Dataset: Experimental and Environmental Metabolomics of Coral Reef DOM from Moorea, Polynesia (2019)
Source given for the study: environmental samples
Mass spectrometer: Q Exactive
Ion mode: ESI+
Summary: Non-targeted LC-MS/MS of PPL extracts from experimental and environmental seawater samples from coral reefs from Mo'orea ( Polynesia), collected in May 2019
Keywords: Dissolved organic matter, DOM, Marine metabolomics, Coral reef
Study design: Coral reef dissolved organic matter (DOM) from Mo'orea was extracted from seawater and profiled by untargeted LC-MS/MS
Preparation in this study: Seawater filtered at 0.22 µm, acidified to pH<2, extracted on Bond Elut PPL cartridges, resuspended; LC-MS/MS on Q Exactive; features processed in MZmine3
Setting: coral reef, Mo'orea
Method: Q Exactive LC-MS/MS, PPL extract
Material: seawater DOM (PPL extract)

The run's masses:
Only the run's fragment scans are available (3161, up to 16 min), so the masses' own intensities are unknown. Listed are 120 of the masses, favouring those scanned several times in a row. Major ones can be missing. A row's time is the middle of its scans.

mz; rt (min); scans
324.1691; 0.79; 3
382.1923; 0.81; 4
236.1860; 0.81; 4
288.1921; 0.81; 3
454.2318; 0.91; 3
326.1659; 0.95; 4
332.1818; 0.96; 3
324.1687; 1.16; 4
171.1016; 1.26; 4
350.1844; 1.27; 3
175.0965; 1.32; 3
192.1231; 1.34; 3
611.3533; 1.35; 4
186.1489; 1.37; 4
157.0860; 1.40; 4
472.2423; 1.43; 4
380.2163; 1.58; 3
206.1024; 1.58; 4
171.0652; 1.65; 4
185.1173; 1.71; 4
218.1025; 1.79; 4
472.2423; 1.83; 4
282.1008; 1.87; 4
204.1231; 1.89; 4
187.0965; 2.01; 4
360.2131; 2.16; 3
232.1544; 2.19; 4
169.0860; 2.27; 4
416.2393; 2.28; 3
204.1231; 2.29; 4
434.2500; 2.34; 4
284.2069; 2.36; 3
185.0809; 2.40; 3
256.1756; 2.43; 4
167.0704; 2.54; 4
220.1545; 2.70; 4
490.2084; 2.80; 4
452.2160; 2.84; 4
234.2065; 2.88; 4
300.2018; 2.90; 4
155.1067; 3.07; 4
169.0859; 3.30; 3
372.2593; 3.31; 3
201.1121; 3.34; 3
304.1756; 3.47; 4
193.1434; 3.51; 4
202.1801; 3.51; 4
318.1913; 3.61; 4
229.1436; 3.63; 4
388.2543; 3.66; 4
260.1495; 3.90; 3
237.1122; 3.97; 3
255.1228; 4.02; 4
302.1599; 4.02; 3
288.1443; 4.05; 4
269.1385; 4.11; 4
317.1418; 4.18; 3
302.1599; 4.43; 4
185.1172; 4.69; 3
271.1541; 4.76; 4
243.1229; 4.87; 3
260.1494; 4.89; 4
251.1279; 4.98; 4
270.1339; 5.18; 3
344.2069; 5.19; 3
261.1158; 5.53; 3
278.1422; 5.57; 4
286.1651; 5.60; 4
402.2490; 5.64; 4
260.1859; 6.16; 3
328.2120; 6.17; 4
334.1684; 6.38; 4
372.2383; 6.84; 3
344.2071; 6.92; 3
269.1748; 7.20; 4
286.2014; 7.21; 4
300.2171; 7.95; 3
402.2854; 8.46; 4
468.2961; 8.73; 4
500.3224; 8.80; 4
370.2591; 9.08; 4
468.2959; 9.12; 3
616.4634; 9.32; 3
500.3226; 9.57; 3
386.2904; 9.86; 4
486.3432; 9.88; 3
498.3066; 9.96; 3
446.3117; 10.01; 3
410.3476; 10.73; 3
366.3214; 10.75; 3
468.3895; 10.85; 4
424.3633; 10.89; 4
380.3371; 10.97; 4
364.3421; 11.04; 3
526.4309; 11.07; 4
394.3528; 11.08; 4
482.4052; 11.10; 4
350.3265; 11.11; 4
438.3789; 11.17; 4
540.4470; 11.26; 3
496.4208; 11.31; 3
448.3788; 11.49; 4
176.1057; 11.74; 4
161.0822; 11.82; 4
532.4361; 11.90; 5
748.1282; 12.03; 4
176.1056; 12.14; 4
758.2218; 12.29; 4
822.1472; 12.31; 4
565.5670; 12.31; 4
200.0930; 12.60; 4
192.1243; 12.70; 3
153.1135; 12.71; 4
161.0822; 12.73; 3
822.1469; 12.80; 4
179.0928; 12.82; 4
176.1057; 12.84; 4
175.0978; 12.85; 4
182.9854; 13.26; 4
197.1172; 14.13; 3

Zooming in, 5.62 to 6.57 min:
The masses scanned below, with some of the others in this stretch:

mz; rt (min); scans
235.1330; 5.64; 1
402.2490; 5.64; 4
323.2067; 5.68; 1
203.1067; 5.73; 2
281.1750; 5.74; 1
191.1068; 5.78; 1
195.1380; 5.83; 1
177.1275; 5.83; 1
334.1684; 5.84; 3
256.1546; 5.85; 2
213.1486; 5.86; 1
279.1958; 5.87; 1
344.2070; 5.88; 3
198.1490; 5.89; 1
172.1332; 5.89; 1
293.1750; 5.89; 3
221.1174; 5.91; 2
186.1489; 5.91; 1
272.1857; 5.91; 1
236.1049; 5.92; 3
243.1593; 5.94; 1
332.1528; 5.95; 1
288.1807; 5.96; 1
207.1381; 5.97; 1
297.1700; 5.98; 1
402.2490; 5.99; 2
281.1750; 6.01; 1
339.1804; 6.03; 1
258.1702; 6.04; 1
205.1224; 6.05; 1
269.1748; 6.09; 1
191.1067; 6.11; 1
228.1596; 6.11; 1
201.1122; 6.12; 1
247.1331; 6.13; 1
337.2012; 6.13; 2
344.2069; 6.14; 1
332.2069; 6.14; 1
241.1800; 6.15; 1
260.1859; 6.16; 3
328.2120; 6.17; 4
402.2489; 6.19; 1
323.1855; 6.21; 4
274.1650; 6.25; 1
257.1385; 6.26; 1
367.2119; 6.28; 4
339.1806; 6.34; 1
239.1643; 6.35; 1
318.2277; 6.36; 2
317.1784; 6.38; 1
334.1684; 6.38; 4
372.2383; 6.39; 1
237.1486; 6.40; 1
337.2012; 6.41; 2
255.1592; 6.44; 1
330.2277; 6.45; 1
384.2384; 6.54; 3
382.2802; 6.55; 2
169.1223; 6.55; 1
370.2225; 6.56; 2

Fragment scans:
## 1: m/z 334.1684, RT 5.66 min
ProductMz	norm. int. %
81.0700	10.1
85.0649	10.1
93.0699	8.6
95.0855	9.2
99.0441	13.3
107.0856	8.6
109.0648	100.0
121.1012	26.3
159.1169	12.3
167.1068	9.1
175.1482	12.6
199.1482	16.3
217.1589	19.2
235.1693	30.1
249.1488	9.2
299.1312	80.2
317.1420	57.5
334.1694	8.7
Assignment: Likely formula C15H24O5S ([M+NH4]+, ion C15H28NO5S+).
Assigned peaks:
- 81.0700 = C6H9+
- 85.0649 = C5H9O+
- 93.0699 = C7H9+
- 95.0855 = C7H11+
- 99.0441 = C5H7O2+
- 107.0856 = C8H11+
- 109.0648 = C7H9O+
- 159.1169 = C12H15+
- 167.1068 = C10H15O2+
- 175.1482 = C13H19+
- 235.1693 = C15H23O2+
- 249.1488 = C15H21O3+
- 299.1312 = C15H23O4S+ loss of H2O + NH3
- 317.1420 = C15H25O5S+ loss of NH3
- 334.1694 = C15H28NO5S+ precursor

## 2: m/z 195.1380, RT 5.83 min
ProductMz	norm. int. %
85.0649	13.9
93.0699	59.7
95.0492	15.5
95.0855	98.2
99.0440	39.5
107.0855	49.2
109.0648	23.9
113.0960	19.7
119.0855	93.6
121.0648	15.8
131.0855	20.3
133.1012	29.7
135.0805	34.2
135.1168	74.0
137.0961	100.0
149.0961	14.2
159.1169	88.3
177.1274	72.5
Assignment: Composition C12H19O2+; not identified further.
Assigned peaks:
- 85.0649 = C5H9O+
- 93.0699 = C7H9+
- 95.0492 = C6H7O+
- 95.0855 = C7H11+
- 99.0440 = C5H7O2+ loss of C7H12
- 107.0855 = C8H11+ loss of C4H8O2
- 109.0648 = C7H9O+ loss of C5H10O
- 113.0960 = C7H13O+ loss of C5H6O
- 119.0855 = C9H11+ loss of C3H8O2
- 121.0648 = C8H9O+ loss of C4H10O
- 131.0855 = C10H11+
- 135.1168 = C10H15+ loss of C2H4O2
- 137.0961 = C9H13O+ loss of C3H6O
- 159.1169 = C12H15+ loss of 2 H2O
- 177.1274 = C12H17O+ loss of H2O

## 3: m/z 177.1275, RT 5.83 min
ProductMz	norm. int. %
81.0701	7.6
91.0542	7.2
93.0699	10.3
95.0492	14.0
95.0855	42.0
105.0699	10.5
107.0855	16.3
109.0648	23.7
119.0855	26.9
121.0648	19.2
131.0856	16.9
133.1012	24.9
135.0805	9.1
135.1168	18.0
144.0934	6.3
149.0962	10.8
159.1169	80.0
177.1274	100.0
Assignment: Composition C12H17O+; not identified further.
Assigned peaks:
- 81.0701 = C6H9+ loss of C6H8O
- 91.0542 = C7H7+ loss of C5H10O
- 93.0699 = C7H9+ loss of C5H8O
- 95.0492 = C6H7O+ loss of C6H10
- 95.0855 = C7H11+ loss of C5H6O
- 105.0699 = C8H9+ loss of C4H8O
- 107.0855 = C8H11+ loss of C4H6O
- 109.0648 = C7H9O+ loss of C5H8
- 119.0855 = C9H11+ loss of C3H6O
- 121.0648 = C8H9O+ loss of C4H8
- 131.0856 = C10H11+ loss of C2H6O
- 135.1168 = C10H15+ loss of C2H2O
- 159.1169 = C12H15+ loss of H2O
- 177.1274 = C12H17O+ precursor

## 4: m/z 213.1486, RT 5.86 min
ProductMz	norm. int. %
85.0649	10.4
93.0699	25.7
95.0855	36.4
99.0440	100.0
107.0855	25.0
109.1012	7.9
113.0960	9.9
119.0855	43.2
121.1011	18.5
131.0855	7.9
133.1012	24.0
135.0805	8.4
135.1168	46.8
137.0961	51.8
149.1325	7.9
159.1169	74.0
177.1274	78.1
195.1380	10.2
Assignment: Composition C12H21O3+; not identified further.
Assigned peaks:
- 85.0649 = C5H9O+
- 93.0699 = C7H9+
- 95.0855 = C7H11+
- 99.0440 = C5H7O2+
- 107.0855 = C8H11+
- 109.1012 = C8H13+
- 113.0960 = C7H13O+
- 119.0855 = C9H11+
- 131.0855 = C10H11+
- 135.1168 = C10H15+ loss of C2H6O3
- 137.0961 = C9H13O+ loss of C3H8O2
- 149.1325 = C11H17+ loss of CH2O2 + H2O
- 159.1169 = C12H15+ loss of 3 H2O
- 177.1274 = C12H17O+ loss of 2 H2O
- 195.1380 = C12H19O2+ loss of H2O

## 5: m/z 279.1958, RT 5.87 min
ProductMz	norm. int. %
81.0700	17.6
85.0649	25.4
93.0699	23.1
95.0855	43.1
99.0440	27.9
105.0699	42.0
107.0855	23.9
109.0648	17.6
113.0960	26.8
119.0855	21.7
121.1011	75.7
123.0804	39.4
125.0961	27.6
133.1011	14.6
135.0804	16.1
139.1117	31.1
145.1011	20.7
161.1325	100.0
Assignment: Composition C17H27O3+; not identified further.
Assigned peaks:
- 81.0700 = C6H9+
- 85.0649 = C5H9O+
- 93.0699 = C7H9+
- 95.0855 = C7H11+
- 99.0440 = C5H7O2+
- 105.0699 = C8H9+
- 107.0855 = C8H11+
- 109.0648 = C7H9O+
- 113.0960 = C7H13O+
- 119.0855 = C9H11+
- 125.0961 = C8H13O+
- 139.1117 = C9H15O+
- 161.1325 = C12H17+

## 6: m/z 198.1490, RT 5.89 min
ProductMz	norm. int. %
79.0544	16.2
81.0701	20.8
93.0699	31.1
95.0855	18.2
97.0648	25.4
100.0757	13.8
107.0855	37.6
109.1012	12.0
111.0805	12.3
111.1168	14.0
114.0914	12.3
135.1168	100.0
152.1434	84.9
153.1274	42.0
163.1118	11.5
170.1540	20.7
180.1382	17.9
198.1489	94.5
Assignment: Composition C11H20NO2+; not identified further.
Assigned peaks:
- 79.0544 = C6H7+
- 81.0701 = C6H9+
- 93.0699 = C7H9+
- 95.0855 = C7H11+
- 97.0648 = C6H9O+
- 100.0757 = C5H10NO+ loss of C6H10O
- 107.0855 = C8H11+ loss of C3H9NO2
- 109.1012 = C8H13+ loss of C3H7NO2
- 111.0805 = C7H11O+ loss of C4H9NO
- 111.1168 = C8H15+ loss of C3H5NO2
- 114.0914 = C6H12NO+ loss of C5H8O
- 135.1168 = C10H15+ loss of CH5NO2
- 152.1434 = C10H18N+ loss of CH2O2
- 153.1274 = C10H17O+ loss of CH3NO
- 163.1118 = C11H15O+ loss of H2O + NH3
- 170.1540 = C10H20NO+ loss of CO
- 180.1382 = C11H18NO+ loss of H2O
- 198.1489 = C11H20NO2+ precursor

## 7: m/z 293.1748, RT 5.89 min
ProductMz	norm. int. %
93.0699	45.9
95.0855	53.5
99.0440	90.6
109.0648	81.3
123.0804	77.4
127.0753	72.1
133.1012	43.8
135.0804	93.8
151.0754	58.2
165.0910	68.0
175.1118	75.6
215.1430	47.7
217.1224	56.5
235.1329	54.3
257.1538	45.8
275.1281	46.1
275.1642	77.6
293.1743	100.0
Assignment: Composition C17H25O4+; not identified further.
Assigned peaks:
- 93.0699 = C7H9+
- 95.0855 = C7H11+
- 99.0440 = C5H7O2+
- 109.0648 = C7H9O+
- 127.0753 = C7H11O2+
- 151.0754 = C9H11O2+
- 165.0910 = C10H13O2+
- 175.1118 = C12H15O+
- 215.1430 = C15H19O+ loss of C2H6O3
- 217.1224 = C14H17O2+ loss of C3H8O2
- 235.1329 = C14H19O3+ loss of C3H6O
- 257.1538 = C17H21O2+ loss of 2 H2O
- 275.1642 = C17H23O3+ loss of H2O
- 293.1743 = C17H25O4+ precursor

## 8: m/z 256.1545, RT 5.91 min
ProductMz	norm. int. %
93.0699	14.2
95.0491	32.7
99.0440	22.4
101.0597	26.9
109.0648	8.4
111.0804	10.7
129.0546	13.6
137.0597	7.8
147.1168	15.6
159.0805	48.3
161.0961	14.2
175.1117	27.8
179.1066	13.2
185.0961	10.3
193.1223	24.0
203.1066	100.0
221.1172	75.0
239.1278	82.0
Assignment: Likely formula C13H18O4 ([M+NH4]+, ion C13H22NO4+).
Assigned peaks:
- 93.0699 = C7H9+
- 95.0491 = C6H7O+
- 99.0440 = C5H7O2+
- 101.0597 = C5H9O2+
- 109.0648 = C7H9O+
- 111.0804 = C7H11O+
- 129.0546 = C6H9O3+
- 137.0597 = C8H9O2+
- 147.1168 = C11H15+
- 159.0805 = C11H11O+
- 161.0961 = C11H13O+
- 175.1117 = C12H15O+
- 179.1066 = C11H15O2+ loss of C2H7NO2
- 185.0961 = C13H13O+
- 193.1223 = C12H17O2+ loss of CH5NO2
- 203.1066 = C13H15O2+ loss of 2 H2O + NH3
- 221.1172 = C13H17O3+ loss of H2O + NH3
- 239.1278 = C13H19O4+ loss of NH3

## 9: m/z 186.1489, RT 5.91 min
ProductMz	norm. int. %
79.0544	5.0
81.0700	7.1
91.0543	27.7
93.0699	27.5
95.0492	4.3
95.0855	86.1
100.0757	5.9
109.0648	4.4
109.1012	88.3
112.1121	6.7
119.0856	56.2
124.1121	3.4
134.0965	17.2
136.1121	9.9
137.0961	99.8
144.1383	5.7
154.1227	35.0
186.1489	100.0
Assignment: Composition C10H20NO2+; not identified further.
Assigned peaks:
- 79.0544 = C6H7+
- 81.0700 = C6H9+
- 91.0543 = C7H7+
- 93.0699 = C7H9+
- 95.0492 = C6H7O+
- 95.0855 = C7H11+ loss of C3H9NO2
- 100.0757 = C5H10NO+ loss of C5H10O
- 109.0648 = C7H9O+
- 109.1012 = C8H13+ loss of C2H7NO2
- 112.1121 = C7H14N+ loss of C3H6O2
- 119.0856 = C9H11+
- 134.0965 = C9H12N+
- 136.1121 = C9H14N+
- 137.0961 = C9H13O+
- 144.1383 = C8H18NO+ loss of C2H2O
- 154.1227 = C9H16NO+ loss of CH4O
- 186.1489 = C10H20NO2+ precursor

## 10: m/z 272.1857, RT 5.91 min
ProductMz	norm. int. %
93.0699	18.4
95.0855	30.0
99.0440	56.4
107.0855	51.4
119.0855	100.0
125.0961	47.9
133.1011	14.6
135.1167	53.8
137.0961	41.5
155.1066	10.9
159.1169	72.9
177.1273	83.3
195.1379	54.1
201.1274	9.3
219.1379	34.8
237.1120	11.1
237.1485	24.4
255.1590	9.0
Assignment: Composition C14H26NO4+; not identified further.
Assigned peaks:
- 93.0699 = C7H9+
- 95.0855 = C7H11+
- 99.0440 = C5H7O2+
- 107.0855 = C8H11+
- 119.0855 = C9H11+
- 125.0961 = C8H13O+
- 135.1167 = C10H15+
- 137.0961 = C9H13O+
- 155.1066 = C9H15O2+
- 159.1169 = C12H15+
- 177.1273 = C12H17O+
- 195.1379 = C12H19O2+ loss of C2H7NO2
- 201.1274 = C14H17O+
- 219.1379 = C14H19O2+ loss of 2 H2O + NH3
- 237.1485 = C14H21O3+ loss of H2O + NH3
- 255.1590 = C14H23O4+ loss of NH3

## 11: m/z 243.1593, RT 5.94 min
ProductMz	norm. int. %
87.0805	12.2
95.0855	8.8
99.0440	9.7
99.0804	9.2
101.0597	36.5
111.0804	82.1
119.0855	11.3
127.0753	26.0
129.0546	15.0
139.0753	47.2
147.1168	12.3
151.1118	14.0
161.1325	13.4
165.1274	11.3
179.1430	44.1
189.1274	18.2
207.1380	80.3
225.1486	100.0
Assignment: Composition C13H23O4+; not identified further.
Assigned peaks:
- 87.0805 = C5H11O+
- 95.0855 = C7H11+
- 99.0440 = C5H7O2+
- 99.0804 = C6H11O+
- 101.0597 = C5H9O2+
- 111.0804 = C7H11O+
- 119.0855 = C9H11+
- 127.0753 = C7H11O2+
- 129.0546 = C6H9O3+
- 139.0753 = C8H11O2+
- 147.1168 = C11H15+
- 151.1118 = C10H15O+ loss of C3H8O3
- 161.1325 = C12H17+
- 165.1274 = C11H17O+ loss of C2H6O3
- 179.1430 = C12H19O+ loss of CH2O2 + H2O
- 189.1274 = C13H17O+ loss of 3 H2O
- 207.1380 = C13H19O2+ loss of 2 H2O
- 225.1486 = C13H21O3+ loss of H2O

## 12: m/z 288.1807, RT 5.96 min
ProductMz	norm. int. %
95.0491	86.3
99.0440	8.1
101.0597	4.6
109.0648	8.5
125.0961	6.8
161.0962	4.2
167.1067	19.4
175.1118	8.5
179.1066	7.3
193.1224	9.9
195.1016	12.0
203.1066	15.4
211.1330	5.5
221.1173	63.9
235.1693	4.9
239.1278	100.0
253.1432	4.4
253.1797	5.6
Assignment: Composition C14H26NO5+; not identified further.
Assigned peaks:
- 95.0491 = C6H7O+
- 99.0440 = C5H7O2+
- 101.0597 = C5H9O2+
- 109.0648 = C7H9O+
- 125.0961 = C8H13O+
- 161.0962 = C11H13O+
- 167.1067 = C10H15O2+
- 175.1118 = C12H15O+
- 179.1066 = C11H15O2+
- 193.1224 = C12H17O2+
- 195.1016 = C11H15O3+
- 203.1066 = C13H15O2+
- 211.1330 = C12H19O3+ loss of C2H7NO2
- 221.1173 = C13H17O3+
- 239.1278 = C13H19O4+
- 253.1432 = C14H21O4+ loss of H2O + NH3

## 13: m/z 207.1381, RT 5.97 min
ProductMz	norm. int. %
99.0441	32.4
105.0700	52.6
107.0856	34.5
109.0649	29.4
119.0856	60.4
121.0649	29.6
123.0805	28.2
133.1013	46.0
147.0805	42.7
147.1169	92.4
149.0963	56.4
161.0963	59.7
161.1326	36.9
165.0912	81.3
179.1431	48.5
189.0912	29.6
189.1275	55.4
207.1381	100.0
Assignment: Composition C13H19O2+; not identified further.
Assigned peaks:
- 99.0441 = C5H7O2+
- 105.0700 = C8H9+
- 107.0856 = C8H11+
- 109.0649 = C7H9O+ loss of C6H10O
- 119.0856 = C9H11+ loss of C4H8O2
- 121.0649 = C8H9O+ loss of C5H10O
- 147.0805 = C10H11O+ loss of C3H8O
- 147.1169 = C11H15+ loss of C2H4O2
- 161.0963 = C11H13O+ loss of C2H6O
- 161.1326 = C12H17+ loss of CH2O2
- 165.0912 = C10H13O2+ loss of C3H6
- 179.1431 = C12H19O+ loss of CO
- 189.1275 = C13H17O+ loss of H2O
- 207.1381 = C13H19O2+ precursor

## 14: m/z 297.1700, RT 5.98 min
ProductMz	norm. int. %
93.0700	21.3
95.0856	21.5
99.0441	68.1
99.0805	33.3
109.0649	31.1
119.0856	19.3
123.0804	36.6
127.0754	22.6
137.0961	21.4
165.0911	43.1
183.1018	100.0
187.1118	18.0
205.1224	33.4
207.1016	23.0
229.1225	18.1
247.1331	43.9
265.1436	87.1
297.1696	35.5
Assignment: Composition C16H25O5+; not identified further.
Assigned peaks:
- 93.0700 = C7H9+
- 95.0856 = C7H11+
- 99.0441 = C5H7O2+
- 99.0805 = C6H11O+
- 109.0649 = C7H9O+
- 119.0856 = C9H11+
- 127.0754 = C7H11O2+
- 137.0961 = C9H13O+
- 165.0911 = C10H13O2+
- 183.1018 = C10H15O3+
- 187.1118 = C13H15O+
- 205.1224 = C13H17O2+ loss of C3H8O3
- 207.1016 = C12H15O3+ loss of C4H10O2
- 229.1225 = C15H17O2+
- 247.1331 = C15H19O3+
- 265.1436 = C15H21O4+ loss of CH4O
- 297.1696 = C16H25O5+ precursor

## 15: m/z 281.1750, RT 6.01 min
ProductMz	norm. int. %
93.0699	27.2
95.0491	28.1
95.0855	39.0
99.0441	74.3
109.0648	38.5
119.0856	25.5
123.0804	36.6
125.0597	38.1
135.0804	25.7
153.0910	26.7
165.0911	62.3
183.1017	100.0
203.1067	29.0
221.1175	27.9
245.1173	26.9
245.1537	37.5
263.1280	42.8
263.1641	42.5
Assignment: Composition C16H25O4+; not identified further.
Assigned peaks:
- 93.0699 = C7H9+
- 95.0491 = C6H7O+
- 95.0855 = C7H11+
- 99.0441 = C5H7O2+
- 109.0648 = C7H9O+
- 119.0856 = C9H11+
- 125.0597 = C7H9O2+
- 153.0910 = C9H13O2+
- 165.0911 = C10H13O2+
- 183.1017 = C10H15O3+ loss of C6H10O
- 203.1067 = C13H15O2+
- 221.1175 = C13H17O3+ loss of C3H8O
- 245.1537 = C16H21O2+ loss of 2 H2O
- 263.1641 = C16H23O3+ loss of H2O

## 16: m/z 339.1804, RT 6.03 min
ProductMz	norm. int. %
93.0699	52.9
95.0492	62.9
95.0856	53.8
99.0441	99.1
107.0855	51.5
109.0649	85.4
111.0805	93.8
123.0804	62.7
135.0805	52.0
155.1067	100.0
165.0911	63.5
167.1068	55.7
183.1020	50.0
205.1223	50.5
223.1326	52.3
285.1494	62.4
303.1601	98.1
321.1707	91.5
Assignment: Composition C18H27O6+; not identified further.
Assigned peaks:
- 93.0699 = C7H9+
- 95.0492 = C6H7O+
- 95.0856 = C7H11+
- 99.0441 = C5H7O2+
- 107.0855 = C8H11+
- 109.0649 = C7H9O+
- 111.0805 = C7H11O+
- 155.1067 = C9H15O2+
- 165.0911 = C10H13O2+
- 167.1068 = C10H15O2+
- 183.1020 = C10H15O3+
- 205.1223 = C13H17O2+
- 223.1326 = C13H19O3+
- 285.1494 = C18H21O3+ loss of 3 H2O
- 303.1601 = C18H23O4+ loss of 2 H2O
- 321.1707 = C18H25O5+ loss of H2O

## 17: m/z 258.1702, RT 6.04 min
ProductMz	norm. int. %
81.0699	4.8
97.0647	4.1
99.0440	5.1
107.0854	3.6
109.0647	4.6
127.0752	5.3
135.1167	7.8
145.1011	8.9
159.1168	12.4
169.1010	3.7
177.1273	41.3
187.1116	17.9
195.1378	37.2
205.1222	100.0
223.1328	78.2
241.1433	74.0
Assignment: Likely formula C13H20O4 ([M+NH4]+, ion C13H24NO4+).
Assigned peaks:
- 81.0699 = C6H9+
- 97.0647 = C6H9O+
- 99.0440 = C5H7O2+
- 109.0647 = C7H9O+
- 127.0752 = C7H11O2+
- 135.1167 = C10H15+
- 159.1168 = C12H15+
- 177.1273 = C12H17O+
- 187.1116 = C13H15O+
- 195.1378 = C12H19O2+ loss of CH5NO2
- 205.1222 = C13H17O2+ loss of 2 H2O + NH3
- 223.1328 = C13H19O3+ loss of H2O + NH3
- 241.1433 = C13H21O4+ loss of NH3

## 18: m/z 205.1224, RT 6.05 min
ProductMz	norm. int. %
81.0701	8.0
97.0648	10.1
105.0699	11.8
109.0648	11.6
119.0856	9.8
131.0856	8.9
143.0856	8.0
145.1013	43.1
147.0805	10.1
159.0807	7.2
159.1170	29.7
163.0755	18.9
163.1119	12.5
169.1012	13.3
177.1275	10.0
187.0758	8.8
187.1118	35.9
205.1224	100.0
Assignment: Elutes with scan 17, and together they fit one molecule, C13H20O4, as [M+NH4]+ there and [M+H-2H2O]+ here. So this ion is probably C13H17O2+.
Assigned peaks:
- 81.0701 = C6H9+
- 97.0648 = C6H9O+
- 105.0699 = C8H9+
- 109.0648 = C7H9O+ loss of C6H8O
- 119.0856 = C9H11+ loss of C4H6O2
- 131.0856 = C10H11+ loss of C3H6O2
- 143.0856 = C11H11+ loss of C2H6O2
- 147.0805 = C10H11O+ loss of C3H6O
- 159.0807 = C11H11O+ loss of C2H6O
- 159.1170 = C12H15+ loss of CH2O2
- 163.0755 = C10H11O2+ loss of C3H6
- 163.1119 = C11H15O+ loss of C2H2O
- 169.1012 = C13H13+ loss of 2 H2O
- 177.1275 = C12H17O+ loss of CO
- 187.1118 = C13H15O+ loss of H2O
- 205.1224 = C13H17O2+ precursor

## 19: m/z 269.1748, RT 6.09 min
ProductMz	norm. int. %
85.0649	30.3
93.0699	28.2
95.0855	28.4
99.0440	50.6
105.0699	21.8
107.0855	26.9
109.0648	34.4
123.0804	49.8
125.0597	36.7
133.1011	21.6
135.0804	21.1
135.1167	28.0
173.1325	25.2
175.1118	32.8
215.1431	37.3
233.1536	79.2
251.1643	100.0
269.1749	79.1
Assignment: Composition C15H25O4+; not identified further.
Assigned peaks:
- 85.0649 = C5H9O+
- 93.0699 = C7H9+
- 95.0855 = C7H11+
- 99.0440 = C5H7O2+
- 105.0699 = C8H9+
- 107.0855 = C8H11+
- 109.0648 = C7H9O+
- 125.0597 = C7H9O2+
- 135.1167 = C10H15+
- 173.1325 = C13H17+
- 175.1118 = C12H15O+
- 215.1431 = C15H19O+ loss of 3 H2O
- 233.1536 = C15H21O2+ loss of 2 H2O
- 251.1643 = C15H23O3+ loss of H2O
- 269.1749 = C15H25O4+ precursor

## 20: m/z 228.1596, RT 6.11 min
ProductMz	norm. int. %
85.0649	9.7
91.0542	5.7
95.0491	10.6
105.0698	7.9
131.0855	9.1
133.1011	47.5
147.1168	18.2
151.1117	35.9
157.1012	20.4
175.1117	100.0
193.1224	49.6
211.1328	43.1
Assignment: Likely formula C12H18O3 ([M+NH4]+, ion C12H22NO3+).
Possible structures for C12H18O3 [M+NH4]+ (probability):
- 15% Jasmonic acid, CCC=CCC1C(=O)CCC1CC(=O)O
- 85% not listed
Assigned peaks:
- 85.0649 = C5H9O+
- 91.0542 = C7H7+
- 95.0491 = C6H7O+
- 105.0698 = C8H9+
- 131.0855 = C10H11+
- 147.1168 = C11H15+
- 151.1117 = C10H15O+ loss of C2H7NO2
- 157.1012 = C12H13+
- 175.1117 = C12H15O+ loss of 2 H2O + NH3
- 193.1224 = C12H17O2+ loss of H2O + NH3
- 211.1328 = C12H19O3+ loss of NH3

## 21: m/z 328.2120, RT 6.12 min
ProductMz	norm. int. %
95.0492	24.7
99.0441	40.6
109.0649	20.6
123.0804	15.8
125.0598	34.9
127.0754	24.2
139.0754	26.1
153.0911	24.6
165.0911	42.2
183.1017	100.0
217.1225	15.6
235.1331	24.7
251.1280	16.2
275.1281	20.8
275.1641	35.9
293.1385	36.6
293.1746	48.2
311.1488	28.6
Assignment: Likely formula C17H26O5 ([M+NH4]+, ion C17H30NO5+).
Assigned peaks:
- 95.0492 = C6H7O+
- 99.0441 = C5H7O2+
- 109.0649 = C7H9O+
- 125.0598 = C7H9O2+
- 127.0754 = C7H11O2+
- 139.0754 = C8H11O2+
- 153.0911 = C9H13O2+
- 165.0911 = C10H13O2+
- 183.1017 = C10H15O3+
- 217.1225 = C14H17O2+
- 235.1331 = C14H19O3+
- 251.1280 = C14H19O4+
- 275.1641 = C17H23O3+ loss of 2 H2O + NH3
- 293.1746 = C17H25O4+ loss of H2O + NH3

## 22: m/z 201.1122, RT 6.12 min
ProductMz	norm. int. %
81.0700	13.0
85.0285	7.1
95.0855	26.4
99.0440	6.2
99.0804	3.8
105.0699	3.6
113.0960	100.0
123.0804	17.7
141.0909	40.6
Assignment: Composition C10H17O4+; not identified further.
Assigned peaks:
- 81.0700 = C6H9+
- 85.0285 = C4H5O2+
- 95.0855 = C7H11+
- 99.0440 = C5H7O2+
- 113.0960 = C7H13O+ loss of C3H4O3
- 141.0909 = C8H13O2+ loss of C2H4O2

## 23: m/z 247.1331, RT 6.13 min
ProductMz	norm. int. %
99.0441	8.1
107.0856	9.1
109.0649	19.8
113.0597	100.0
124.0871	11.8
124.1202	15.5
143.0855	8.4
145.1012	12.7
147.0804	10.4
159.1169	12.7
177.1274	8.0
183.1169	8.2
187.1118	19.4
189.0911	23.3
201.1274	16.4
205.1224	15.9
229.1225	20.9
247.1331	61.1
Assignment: Composition C15H19O3+; not identified further.
Assigned peaks:
- 99.0441 = C5H7O2+
- 107.0856 = C8H11+
- 109.0649 = C7H9O+
- 113.0597 = C6H9O2+
- 143.0855 = C11H11+
- 147.0804 = C10H11O+
- 159.1169 = C12H15+ loss of C3H4O3
- 177.1274 = C12H17O+ loss of C3H2O2
- 183.1169 = C14H15+ loss of CH2O2 + H2O
- 187.1118 = C13H15O+ loss of C2H4O2
- 189.0911 = C12H13O2+ loss of C3H6O
- 201.1274 = C14H17O+ loss of CH2O2
- 205.1224 = C13H17O2+ loss of C2H2O
- 229.1225 = C15H17O2+ loss of H2O
- 247.1331 = C15H19O3+ precursor

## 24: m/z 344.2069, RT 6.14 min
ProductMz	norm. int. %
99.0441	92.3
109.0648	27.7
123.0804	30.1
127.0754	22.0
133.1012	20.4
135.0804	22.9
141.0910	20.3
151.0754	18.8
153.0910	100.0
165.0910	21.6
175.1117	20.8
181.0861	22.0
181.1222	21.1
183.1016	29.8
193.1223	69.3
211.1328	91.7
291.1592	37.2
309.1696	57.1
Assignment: Composition C17H30NO6+; not identified further.
Assigned peaks:
- 99.0441 = C5H7O2+
- 109.0648 = C7H9O+
- 127.0754 = C7H11O2+
- 141.0910 = C8H13O2+
- 151.0754 = C9H11O2+
- 153.0910 = C9H13O2+
- 165.0910 = C10H13O2+
- 175.1117 = C12H15O+
- 181.0861 = C10H13O3+
- 181.1222 = C11H17O2+
- 183.1016 = C10H15O3+
- 193.1223 = C12H17O2+
- 211.1328 = C12H19O3+
- 291.1592 = C17H23O4+ loss of 2 H2O + NH3
- 309.1696 = C17H25O5+ loss of H2O + NH3

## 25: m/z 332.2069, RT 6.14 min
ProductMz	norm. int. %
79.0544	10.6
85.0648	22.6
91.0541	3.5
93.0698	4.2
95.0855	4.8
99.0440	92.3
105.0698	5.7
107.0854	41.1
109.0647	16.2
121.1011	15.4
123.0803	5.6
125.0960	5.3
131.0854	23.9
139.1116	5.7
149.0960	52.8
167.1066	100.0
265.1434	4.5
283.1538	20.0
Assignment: Composition C16H30NO6+; not identified further.
Assigned peaks:
- 79.0544 = C6H7+
- 85.0648 = C5H9O+
- 93.0698 = C7H9+
- 95.0855 = C7H11+
- 99.0440 = C5H7O2+
- 105.0698 = C8H9+
- 107.0854 = C8H11+
- 109.0647 = C7H9O+
- 125.0960 = C8H13O+
- 131.0854 = C10H11+
- 139.1116 = C9H15O+
- 167.1066 = C10H15O2+
- 265.1434 = C15H21O4+
- 283.1538 = C15H23O5+

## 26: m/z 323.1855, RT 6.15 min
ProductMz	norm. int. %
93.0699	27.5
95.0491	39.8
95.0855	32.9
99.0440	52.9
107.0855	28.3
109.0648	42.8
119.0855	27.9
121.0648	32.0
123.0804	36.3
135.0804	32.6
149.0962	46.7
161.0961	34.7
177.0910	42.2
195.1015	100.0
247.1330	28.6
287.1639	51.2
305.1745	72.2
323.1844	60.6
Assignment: Composition C18H27O5+; not identified further.
Assigned peaks:
- 93.0699 = C7H9+
- 95.0491 = C6H7O+
- 95.0855 = C7H11+
- 99.0440 = C5H7O2+
- 107.0855 = C8H11+
- 109.0648 = C7H9O+
- 119.0855 = C9H11+
- 121.0648 = C8H9O+
- 161.0961 = C11H13O+
- 177.0910 = C11H13O2+
- 195.1015 = C11H15O3+
- 247.1330 = C15H19O3+ loss of C3H8O2
- 287.1639 = C18H23O3+ loss of 2 H2O
- 305.1745 = C18H25O4+ loss of H2O
- 323.1844 = C18H27O5+ precursor

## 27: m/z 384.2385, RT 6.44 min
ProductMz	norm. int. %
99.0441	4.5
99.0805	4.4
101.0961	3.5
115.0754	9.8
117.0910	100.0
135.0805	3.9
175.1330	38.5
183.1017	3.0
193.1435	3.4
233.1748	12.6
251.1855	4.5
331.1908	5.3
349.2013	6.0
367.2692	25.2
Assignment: Likely formula C20H30O6 ([M+NH4]+, ion C20H34NO6+).
Assigned peaks:
- 99.0441 = C5H7O2+
- 99.0805 = C6H11O+
- 115.0754 = C6H11O2+
- 117.0910 = C6H13O2+
- 175.1330 = C9H19O3+
- 233.1748 = C12H25O4+
- 251.1855 = C12H27O5+
- 331.1908 = C20H27O4+ loss of 2 H2O + NH3
- 349.2013 = C20H29O5+ loss of H2O + NH3

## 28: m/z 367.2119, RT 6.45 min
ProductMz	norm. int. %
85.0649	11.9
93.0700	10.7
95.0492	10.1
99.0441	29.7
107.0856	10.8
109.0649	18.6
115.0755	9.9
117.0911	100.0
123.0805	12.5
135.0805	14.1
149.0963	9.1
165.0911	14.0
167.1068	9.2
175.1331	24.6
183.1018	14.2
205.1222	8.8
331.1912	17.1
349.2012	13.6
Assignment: Composition C20H31O6+; not identified further. This scan alone may not settle the call.
Assigned peaks:
- 85.0649 = C5H9O+
- 93.0700 = C7H9+
- 95.0492 = C6H7O+
- 99.0441 = C5H7O2+
- 107.0856 = C8H11+
- 109.0649 = C7H9O+
- 115.0755 = C6H11O2+
- 117.0911 = C6H13O2+
- 165.0911 = C10H13O2+
- 167.1068 = C10H15O2+
- 175.1331 = C9H19O3+
- 183.1018 = C10H15O3+
- 205.1222 = C13H17O2+
- 331.1912 = C20H27O4+ loss of 2 H2O
- 349.2012 = C20H29O5+ loss of H2O

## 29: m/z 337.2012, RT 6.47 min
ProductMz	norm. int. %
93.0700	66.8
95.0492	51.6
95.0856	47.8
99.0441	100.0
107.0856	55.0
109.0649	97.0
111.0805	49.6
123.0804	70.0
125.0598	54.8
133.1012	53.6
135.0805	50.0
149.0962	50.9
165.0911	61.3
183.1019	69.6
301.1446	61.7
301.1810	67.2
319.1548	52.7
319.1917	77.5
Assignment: Composition C19H29O5+; not identified further. This scan alone may not settle the call.
Assigned peaks:
- 93.0700 = C7H9+
- 95.0492 = C6H7O+
- 95.0856 = C7H11+
- 99.0441 = C5H7O2+
- 107.0856 = C8H11+
- 109.0649 = C7H9O+
- 111.0805 = C7H11O+
- 125.0598 = C7H9O2+
- 165.0911 = C10H13O2+
- 183.1019 = C10H15O3+
- 301.1810 = C19H25O3+ loss of 2 H2O
- 319.1917 = C19H27O4+ loss of H2O

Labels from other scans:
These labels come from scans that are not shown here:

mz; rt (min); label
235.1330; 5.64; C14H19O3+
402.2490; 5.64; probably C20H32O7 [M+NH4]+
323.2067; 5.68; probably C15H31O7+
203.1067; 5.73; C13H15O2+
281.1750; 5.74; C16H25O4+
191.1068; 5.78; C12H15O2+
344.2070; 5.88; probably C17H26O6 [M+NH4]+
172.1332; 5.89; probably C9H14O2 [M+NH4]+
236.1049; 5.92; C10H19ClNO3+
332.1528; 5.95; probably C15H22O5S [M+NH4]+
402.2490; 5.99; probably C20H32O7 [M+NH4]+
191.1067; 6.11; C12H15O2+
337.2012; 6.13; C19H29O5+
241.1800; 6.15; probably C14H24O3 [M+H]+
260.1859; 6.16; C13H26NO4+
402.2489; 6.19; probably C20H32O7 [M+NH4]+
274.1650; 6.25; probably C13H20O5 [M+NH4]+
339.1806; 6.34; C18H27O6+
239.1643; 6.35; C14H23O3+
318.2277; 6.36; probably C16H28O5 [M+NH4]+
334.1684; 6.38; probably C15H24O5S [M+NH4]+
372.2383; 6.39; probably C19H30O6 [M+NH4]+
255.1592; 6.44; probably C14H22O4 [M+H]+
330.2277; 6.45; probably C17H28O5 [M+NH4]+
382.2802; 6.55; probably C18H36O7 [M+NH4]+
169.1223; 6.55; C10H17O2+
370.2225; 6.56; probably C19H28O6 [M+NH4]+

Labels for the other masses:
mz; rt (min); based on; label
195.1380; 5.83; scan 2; C12H19O2+
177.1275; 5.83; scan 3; C12H17O+
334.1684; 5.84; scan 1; probably C15H24O5S [M+NH4]+
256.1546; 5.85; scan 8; probably C13H18O4 [M+NH4]+
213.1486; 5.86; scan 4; C12H21O3+
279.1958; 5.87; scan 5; C17H27O3+
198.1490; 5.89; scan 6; C11H20NO2+
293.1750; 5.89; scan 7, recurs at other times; C17H25O4+ (perhaps background, or a peak's tail)
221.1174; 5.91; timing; probably [M+H-H2O]+ of the molecule that gives 256.1546 (C13H18O4)
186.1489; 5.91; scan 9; C10H20NO2+
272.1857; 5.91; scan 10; C14H26NO4+
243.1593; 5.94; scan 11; C13H23O4+
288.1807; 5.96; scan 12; C14H26NO5+
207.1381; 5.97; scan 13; C13H19O2+
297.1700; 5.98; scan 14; C16H25O5+
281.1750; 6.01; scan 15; C16H25O4+
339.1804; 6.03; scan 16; C18H27O6+
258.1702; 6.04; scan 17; probably C13H20O4 [M+NH4]+
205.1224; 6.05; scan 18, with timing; probably [M+H-2H2O]+ of the molecule that gives 258.1702 (C13H20O4)
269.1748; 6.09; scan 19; C15H25O4+
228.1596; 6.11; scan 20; probably C12H18O3 [M+NH4]+
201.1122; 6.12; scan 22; C10H17O4+
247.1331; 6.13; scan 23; C15H19O3+
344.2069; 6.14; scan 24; C17H30NO6+
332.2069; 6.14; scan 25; C16H30NO6+
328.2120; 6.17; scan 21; probably C17H26O5 [M+NH4]+
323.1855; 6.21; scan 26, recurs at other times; C18H27O5+ (perhaps background, or a peak's tail)
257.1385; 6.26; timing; probably [M+H]+ of the molecule that gives 274.1650 (C13H20O5)
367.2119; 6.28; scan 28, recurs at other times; probably C20H31O6+ (perhaps background, or a peak's tail)
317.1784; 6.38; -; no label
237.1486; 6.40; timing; probably [M+H-H2O]+ of the molecule that gives 255.1592 (C14H22O4)
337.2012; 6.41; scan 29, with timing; probably [M+H-H2O]+ of the molecule that gives 372.2383 (C19H30O6)
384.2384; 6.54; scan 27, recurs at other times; probably C20H30O6 [M+NH4]+ (perhaps background, or a peak's tail)

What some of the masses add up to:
- At 5.85 min, 2 masses probably come from one molecule, C13H18O4: 256.1546 [M+NH4]+ and 221.1174 [M+H-H2O]+.
- At 6.04 min, 2 masses probably come from one molecule, C13H20O4: 258.1702 [M+NH4]+ and 205.1224 [M+H-2H2O]+.
- At 6.25 min, 2 masses probably come from one molecule, C13H20O5: 274.1650 [M+NH4]+ and 257.1385 [M+H]+.
- At 6.39 min, 2 masses probably come from one molecule, C19H30O6: 372.2383 [M+NH4]+ and 337.2012 [M+H-H2O]+.
- At 6.44 min, 2 masses probably come from one molecule, C14H22O4: 255.1592 [M+H]+ and 237.1486 [M+H-H2O]+.